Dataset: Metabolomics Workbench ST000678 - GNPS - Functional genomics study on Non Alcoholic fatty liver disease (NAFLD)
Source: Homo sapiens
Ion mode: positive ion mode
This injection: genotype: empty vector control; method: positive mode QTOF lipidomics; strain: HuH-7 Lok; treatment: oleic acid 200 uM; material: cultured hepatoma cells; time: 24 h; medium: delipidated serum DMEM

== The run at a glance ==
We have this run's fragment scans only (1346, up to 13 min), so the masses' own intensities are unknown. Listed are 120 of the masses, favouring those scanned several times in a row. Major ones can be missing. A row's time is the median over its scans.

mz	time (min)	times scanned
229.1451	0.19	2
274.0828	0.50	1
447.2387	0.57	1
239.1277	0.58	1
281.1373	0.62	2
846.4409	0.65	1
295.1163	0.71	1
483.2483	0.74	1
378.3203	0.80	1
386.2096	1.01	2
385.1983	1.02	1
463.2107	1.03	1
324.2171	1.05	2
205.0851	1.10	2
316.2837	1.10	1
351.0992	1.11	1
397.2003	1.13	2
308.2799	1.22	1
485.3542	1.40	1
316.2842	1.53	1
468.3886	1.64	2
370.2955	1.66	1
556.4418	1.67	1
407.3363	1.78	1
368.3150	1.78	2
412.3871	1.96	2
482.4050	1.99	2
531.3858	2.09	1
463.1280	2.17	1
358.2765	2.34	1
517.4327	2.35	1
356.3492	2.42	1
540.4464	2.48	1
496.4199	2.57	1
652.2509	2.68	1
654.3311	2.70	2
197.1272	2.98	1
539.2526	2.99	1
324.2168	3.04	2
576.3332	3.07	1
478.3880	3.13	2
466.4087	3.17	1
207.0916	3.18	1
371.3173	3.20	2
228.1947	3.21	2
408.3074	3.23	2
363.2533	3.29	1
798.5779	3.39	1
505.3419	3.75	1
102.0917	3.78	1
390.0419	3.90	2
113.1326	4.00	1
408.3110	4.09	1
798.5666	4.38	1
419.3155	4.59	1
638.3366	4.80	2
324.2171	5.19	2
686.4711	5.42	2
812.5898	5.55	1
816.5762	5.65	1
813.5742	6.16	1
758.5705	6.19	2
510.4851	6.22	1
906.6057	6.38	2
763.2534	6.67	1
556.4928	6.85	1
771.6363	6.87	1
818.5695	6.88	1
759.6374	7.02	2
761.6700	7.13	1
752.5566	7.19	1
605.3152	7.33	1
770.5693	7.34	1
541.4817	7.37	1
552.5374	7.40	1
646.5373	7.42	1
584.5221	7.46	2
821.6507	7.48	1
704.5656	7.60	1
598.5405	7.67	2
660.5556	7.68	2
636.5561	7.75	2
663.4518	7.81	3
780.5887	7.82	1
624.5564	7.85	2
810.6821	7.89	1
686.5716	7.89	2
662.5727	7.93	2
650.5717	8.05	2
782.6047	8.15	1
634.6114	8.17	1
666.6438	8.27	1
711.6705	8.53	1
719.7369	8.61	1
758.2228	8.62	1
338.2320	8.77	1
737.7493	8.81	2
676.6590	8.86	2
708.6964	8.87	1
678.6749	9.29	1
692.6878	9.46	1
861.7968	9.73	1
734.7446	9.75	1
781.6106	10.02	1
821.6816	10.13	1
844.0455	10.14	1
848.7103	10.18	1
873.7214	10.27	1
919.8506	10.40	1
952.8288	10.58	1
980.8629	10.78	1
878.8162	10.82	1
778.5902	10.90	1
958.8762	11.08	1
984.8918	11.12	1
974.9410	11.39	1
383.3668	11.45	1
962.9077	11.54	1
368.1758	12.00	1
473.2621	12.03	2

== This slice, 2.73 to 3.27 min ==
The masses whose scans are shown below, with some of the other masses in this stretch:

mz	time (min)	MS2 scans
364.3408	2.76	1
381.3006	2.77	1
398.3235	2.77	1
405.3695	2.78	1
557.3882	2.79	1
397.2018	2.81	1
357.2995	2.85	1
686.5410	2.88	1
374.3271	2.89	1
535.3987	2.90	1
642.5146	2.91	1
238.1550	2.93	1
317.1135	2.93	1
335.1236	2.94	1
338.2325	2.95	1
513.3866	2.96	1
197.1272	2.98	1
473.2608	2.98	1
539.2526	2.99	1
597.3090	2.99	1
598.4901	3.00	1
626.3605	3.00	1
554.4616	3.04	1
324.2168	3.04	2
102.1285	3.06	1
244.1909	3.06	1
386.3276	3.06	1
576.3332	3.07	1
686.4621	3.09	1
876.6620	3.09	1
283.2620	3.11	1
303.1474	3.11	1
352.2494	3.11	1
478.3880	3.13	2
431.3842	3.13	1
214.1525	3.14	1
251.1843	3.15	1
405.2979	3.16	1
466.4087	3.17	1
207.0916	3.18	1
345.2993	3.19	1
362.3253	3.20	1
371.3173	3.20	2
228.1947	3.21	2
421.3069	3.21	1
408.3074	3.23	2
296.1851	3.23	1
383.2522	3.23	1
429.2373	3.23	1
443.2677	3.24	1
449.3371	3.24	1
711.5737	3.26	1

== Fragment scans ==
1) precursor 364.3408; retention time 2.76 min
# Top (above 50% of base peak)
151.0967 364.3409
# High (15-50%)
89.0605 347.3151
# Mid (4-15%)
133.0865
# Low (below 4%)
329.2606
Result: [M+NH4]+ of C20H42O4; probably 2-[2-(2-tetradecoxyethoxy)ethoxy]ethanol, CCCCCCCCCCCCCCOCCOCCOCCO or a near isomer. (p = 0.72).
Peaks: 151.0967: C6H15O4+; 347.3151: C20H43O4+; 364.3409: precursor

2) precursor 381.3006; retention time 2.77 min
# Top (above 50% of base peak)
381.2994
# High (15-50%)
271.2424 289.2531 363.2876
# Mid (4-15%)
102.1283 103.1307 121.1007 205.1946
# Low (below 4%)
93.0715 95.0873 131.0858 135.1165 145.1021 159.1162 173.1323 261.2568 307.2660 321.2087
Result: Ion C23H41O4+, likely [M+H]+ of C23H40O4; structure open. (p = 0.80).
Peaks: 121.1007: C9H13+; 131.0858: C10H11+; 135.1165: C10H15+; 159.1162: C12H15+; 173.1323: C13H17+; 205.1946: C15H25+; 261.2568: C19H33+; 271.2424: C20H31+; 289.2531: C20H33O+; 363.2876: C23H39O3+; 381.2994: precursor

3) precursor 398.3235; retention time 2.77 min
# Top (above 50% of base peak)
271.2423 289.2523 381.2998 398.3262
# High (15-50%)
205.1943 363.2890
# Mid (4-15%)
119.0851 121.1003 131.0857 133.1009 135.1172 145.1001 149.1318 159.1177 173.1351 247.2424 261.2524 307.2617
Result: Ion C23H44NO4+, likely [M+NH4]+ of C23H40O4; structure open. (p = 0.99).
Peaks: 119.0851: C9H11+; 121.1003: C9H13+; 131.0857: C10H11+; 133.1009: C10H13+; 135.1172: C10H15+; 145.1001: C11H13+; 149.1318: C11H17+; 159.1177: C12H15+; 205.1943: C15H25+; 247.2424: C18H31+; 271.2423: C20H31+; 289.2523: C20H33O+; 307.2617: C20H35O2+; 363.2890: C23H39O3+; 381.2998: C23H41O4+; 398.3262: precursor

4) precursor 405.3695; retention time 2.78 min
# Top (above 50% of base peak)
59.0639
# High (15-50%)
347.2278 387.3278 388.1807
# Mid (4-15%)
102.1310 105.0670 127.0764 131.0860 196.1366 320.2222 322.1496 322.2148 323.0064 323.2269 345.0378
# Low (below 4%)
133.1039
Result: Ion formula probably C22H49N2O4+. This ion alone may not settle the call.

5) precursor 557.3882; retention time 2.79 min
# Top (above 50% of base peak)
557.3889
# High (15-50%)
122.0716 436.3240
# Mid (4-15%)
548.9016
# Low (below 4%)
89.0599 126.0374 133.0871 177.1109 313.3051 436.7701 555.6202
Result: Ion C32H53N4O2S+, likely [M]+ of C32H53N4O2S; structure open. (p = 0.94).
Chance of each structure for C32H53N4O2S [M]+: CCCCCCCCC=CCCCCCCCCCC(=O)OCCc1sc[n+](Cc2cnc(C)nc2N)c1C (in silico), p=0.12; CCCCCCCCC=CCCCCCCCCCC(=O)Nc1nc(C)ncc1C[n+]1csc(CCO)c1C (in silico), p=0.08; other, p=0.80
Peaks: 122.0716: C6H8N3+; 436.3240: C26H46NO2S+; 557.3889: precursor

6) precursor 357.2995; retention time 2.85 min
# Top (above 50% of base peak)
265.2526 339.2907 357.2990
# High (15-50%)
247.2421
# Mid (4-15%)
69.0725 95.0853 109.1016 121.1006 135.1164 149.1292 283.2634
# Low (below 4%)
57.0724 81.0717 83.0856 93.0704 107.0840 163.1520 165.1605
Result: Ion formula C21H41O4+; adduct and structure open. (p = 1.00).
Peaks: 83.0856: C6H11+; 95.0853: C7H11+; 109.1016: C8H13+; 121.1006: C9H13+; 135.1164: C10H15+; 247.2421: C18H31+; 265.2526: C18H33O+; 283.2634: C18H35O2+; 339.2907: C21H39O3+; 357.2990: precursor

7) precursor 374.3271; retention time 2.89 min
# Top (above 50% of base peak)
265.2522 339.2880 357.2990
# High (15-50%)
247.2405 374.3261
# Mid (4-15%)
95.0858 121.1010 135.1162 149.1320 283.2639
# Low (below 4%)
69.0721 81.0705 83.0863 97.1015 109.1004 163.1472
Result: [M+NH4]+ of MG 18:1, C21H40O4. (p = 0.91).
Peaks: 95.0858: C7H11+; 121.1010: C9H13+; 135.1162: C10H15+; 149.1320: C11H17+; 247.2405: C18H31+; 265.2522: C18H33O+; 283.2639: C18H35O2+; 339.2880: C21H39O3+; 357.2990: C21H41O4+; 374.3261: precursor

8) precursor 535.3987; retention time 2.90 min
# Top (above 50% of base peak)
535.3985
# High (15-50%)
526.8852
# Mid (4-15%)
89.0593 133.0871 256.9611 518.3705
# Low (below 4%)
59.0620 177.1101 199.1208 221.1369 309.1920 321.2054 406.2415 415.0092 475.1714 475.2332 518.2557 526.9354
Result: Neutral losses: NH3 to 518.3705. Low-mass fragments fit 89.0593 C4H9O2+. No formula scored well. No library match.

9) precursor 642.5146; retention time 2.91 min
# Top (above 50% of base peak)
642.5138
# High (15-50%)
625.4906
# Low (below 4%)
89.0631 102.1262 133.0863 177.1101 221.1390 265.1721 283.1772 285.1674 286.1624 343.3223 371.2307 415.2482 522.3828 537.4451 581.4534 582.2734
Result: Ion formula probably C33H72NO10+. The call may need more than this one scan. (p = 0.62).
Chance of each structure for C33H68O10 [M+NH4]+: CCCCCCCCCCCCCCCOCCOCCOCCOCCOCCOCCOCCOCCOCCO, p=0.25; other, p=0.75
Peaks: 133.0863: C6H13O3+; 221.1390: C10H21O5+; 285.1674: C15H25O5+; 286.1624: C14H24NO5+; 625.4906: C33H69O10+; 642.5138: precursor

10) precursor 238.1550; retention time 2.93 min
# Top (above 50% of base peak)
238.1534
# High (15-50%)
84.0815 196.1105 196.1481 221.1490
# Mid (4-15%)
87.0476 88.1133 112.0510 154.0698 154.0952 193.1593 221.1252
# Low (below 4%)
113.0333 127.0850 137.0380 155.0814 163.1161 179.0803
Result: Low-mass fragments fit 113.0333 C4H5N2O2+, 84.0815 C5H10N+. No formula scored well. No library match.

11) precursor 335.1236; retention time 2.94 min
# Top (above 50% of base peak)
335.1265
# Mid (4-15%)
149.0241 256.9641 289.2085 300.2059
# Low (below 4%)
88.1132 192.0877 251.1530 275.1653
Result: Ion formula probably C19H20NaO4+. A better scan would help confirm this.

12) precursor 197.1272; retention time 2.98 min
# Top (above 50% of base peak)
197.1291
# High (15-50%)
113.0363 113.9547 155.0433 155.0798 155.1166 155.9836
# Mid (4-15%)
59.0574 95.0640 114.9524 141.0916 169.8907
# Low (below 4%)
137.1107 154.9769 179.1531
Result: Ion formula probably C10H17N2O2+. This ion alone may not settle the call.

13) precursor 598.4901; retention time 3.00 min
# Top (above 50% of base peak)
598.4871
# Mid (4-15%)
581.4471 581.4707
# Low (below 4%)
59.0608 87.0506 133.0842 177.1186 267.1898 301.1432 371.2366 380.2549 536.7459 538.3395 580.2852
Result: Ion formula probably C31H68NO9+. A better scan would help confirm this.

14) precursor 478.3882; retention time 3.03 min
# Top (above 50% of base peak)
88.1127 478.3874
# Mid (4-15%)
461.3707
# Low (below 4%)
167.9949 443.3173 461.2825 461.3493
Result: Ion formula C29H52NO4+; adduct and structure open. A better scan would help confirm this. (p = 0.95).
Peaks: 88.1127: C5H14N+; 478.3874: precursor

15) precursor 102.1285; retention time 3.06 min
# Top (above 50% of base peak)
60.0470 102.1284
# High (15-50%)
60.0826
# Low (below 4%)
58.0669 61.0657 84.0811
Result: Ion formula probably C6H16N+.

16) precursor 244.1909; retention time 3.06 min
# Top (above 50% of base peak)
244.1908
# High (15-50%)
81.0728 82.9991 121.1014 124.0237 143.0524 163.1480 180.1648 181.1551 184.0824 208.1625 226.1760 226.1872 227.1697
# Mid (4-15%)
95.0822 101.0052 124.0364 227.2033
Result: Ion formula probably C13H26NO3+. Some main peaks are unassigned, so the spectrum may be mixed.

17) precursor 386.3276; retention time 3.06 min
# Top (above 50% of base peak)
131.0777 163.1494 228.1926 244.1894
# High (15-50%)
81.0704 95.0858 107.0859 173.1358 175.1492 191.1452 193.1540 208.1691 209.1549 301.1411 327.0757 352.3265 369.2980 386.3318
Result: Ion formula probably C22H44NO4+. A better scan would help confirm this.

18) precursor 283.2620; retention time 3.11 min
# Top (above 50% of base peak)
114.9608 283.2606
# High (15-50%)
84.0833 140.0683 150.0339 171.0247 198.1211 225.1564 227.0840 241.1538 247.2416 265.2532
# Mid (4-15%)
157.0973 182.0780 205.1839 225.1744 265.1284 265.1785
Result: Ion formula probably C18H35O2+.

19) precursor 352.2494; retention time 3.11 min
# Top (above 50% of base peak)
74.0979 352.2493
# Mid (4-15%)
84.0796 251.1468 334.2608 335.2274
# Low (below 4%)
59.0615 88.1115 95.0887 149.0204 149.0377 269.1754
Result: Ion formula probably C20H34NO4+. A better scan would help confirm this.

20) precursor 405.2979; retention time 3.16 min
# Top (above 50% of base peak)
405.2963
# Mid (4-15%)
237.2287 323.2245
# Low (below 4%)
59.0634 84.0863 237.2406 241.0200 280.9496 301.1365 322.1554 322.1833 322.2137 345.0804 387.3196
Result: Ion formula C23H42NaO4+; adduct and structure open. This ion alone may not settle the call.

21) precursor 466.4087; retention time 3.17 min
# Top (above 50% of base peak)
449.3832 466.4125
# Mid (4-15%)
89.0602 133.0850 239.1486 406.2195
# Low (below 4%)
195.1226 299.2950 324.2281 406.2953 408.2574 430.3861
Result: [M+NH4]+ of C25H52O6; a weak lead is CCCCCCCCCCCCCCCOCCOCCOCCOCCOCCO or something close to it. (p = 0.58). Class: Organooxygen compounds.
Peaks: 239.1486: C10H23O6+; 449.3832: C25H53O6+; 466.4125: precursor

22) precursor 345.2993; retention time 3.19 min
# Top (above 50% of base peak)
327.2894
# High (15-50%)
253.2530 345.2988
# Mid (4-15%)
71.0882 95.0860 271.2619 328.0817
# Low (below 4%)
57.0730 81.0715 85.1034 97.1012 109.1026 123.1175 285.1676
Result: Tentatively the lipid MG 17:0 (C20H40O4, [M+H]+). (p = 0.62).
Peaks: 95.0860: C7H11+; 253.2530: C17H33O+; 271.2619: C17H35O2+; 327.2894: C20H39O3+; 345.2988: precursor

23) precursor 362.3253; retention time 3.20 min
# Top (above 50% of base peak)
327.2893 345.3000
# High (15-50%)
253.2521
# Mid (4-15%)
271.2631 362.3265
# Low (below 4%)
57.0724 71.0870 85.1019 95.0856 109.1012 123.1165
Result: Comes out with scan 22, and together they fit one molecule, C20H40O4, as [M+H]+ there and [M+NH4]+ here. Likely the lipid MG 17:0 (C20H40O4, [M+NH4]+). (p = 0.83).
Peaks: 253.2521: C17H33O+; 271.2631: C17H35O2+; 327.2893: C20H39O3+; 345.3000: C20H41O4+; 362.3265: precursor

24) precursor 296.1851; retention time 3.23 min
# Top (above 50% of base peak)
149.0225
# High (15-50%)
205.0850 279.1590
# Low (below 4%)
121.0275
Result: [M+NH4]+ of C16H22O4; probably Dibutyl phthalate, CCCCOC(=O)c1ccccc1C(=O)OCCCC or a near isomer. (p = 0.90). Class: Benzene and substituted derivatives.
Chance of each structure for C16H22O4 [M+NH4]+: Dibutyl phthalate, CCCCOC(=O)c1ccccc1C(=O)OCCCC, p=0.45; Diisobutyl phthalate, CC(C)COC(=O)c1ccccc1C(=O)OCC(C)C, p=0.03; other, p=0.52
Peaks: 149.0225: C8H5O3+; 279.1590: C16H23O4+

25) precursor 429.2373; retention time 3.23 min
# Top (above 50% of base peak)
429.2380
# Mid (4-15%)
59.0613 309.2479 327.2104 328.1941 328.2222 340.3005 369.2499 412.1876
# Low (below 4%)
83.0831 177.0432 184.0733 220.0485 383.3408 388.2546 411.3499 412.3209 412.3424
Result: Low-mass fragments fit 59.0613 C2H7N2+. No formula scored well. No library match.

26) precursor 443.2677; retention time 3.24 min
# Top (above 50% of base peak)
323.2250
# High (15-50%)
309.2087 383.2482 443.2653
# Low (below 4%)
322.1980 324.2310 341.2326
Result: Neutral losses: C2H4O2 to 383.2482. Candidate ion formulas, none certain: C20H45O6P2+ 0.14. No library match.

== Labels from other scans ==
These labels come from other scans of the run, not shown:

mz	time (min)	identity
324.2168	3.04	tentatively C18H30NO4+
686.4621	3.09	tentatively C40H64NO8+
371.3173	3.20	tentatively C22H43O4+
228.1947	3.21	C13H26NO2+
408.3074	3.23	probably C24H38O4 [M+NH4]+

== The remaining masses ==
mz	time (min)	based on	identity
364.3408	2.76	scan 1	likely 2-[2-(2-tetradecoxyethoxy)ethoxy]ethanol or an isomer, C20H42O4 [M+NH4]+, usually a lab contaminant
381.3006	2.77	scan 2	probably C23H40O4 [M+H]+
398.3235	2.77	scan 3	probably C23H40O4 [M+NH4]+
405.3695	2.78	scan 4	tentatively C22H49N2O4+
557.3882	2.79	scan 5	probably C32H53N4O2S [M]+
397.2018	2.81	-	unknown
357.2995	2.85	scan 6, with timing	probably [M+H]+ of the molecule that gives 374.3271 (MG 18:1)
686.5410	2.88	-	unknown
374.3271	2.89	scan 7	MG 18:1, C21H40O4 [M+NH4]+
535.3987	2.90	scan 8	unknown
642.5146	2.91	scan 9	tentatively C33H72NO10+
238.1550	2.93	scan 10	unknown
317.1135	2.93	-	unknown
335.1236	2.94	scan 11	tentatively C19H20NaO4+
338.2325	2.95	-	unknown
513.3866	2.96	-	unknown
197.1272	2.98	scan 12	tentatively C10H17N2O2+
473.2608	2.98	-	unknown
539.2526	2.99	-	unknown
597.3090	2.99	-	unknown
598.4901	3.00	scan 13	tentatively C31H68NO9+
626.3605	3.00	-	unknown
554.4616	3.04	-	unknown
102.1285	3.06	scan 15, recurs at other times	tentatively C6H16N+ (perhaps background, or a peak's tail)
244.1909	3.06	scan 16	tentatively C13H26NO3+ (the spectrum may be mixed)
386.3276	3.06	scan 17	tentatively C22H44NO4+
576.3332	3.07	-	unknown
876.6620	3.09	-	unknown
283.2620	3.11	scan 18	tentatively C18H35O2+
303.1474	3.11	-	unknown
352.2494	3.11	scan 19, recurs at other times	tentatively C20H34NO4+ (perhaps background, or a peak's tail)
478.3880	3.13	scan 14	probably C29H52NO4+
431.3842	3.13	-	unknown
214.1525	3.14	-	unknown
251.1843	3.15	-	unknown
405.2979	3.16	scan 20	probably C23H42NaO4+
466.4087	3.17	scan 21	tentatively CCCCCCCCCCCCCCCOCCOCCOCCOCCOCCO or an isomer, C25H52O6 [M+NH4]+, usually a lab contaminant
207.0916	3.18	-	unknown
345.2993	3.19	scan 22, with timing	probably [M+H]+ of the molecule that gives 362.3253 (likely MG 17:0)
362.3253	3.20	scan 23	likely MG 17:0, C20H40O4 [M+NH4]+
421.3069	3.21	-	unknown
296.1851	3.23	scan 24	likely Dibutyl phthalate or an isomer, C16H22O4 [M+NH4]+, usually a lab contaminant
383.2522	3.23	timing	probably [M+K]+ of the molecule that gives 362.3253 (likely MG 17:0)
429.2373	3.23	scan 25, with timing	probably [M+K]+ of the molecule that gives 408.3074 (C24H38O4)
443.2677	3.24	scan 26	unknown
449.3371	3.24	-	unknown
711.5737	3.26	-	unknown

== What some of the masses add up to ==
- At 2.89 min, 2 masses probably come from one molecule, MG 18:1 (C21H40O4): 374.3271 [M+NH4]+ and 357.2995 [M+H]+.
- At 3.20 min, 3 masses probably come from one molecule, likely MG 17:0 (C20H40O4): 362.3253 [M+NH4]+, 345.2993 [M+H]+ and 383.2522 [M+K]+.
- At 3.23 min, 2 masses probably come from one molecule, C24H38O4: 408.3074 [M+NH4]+ and 429.2373 [M+K]+.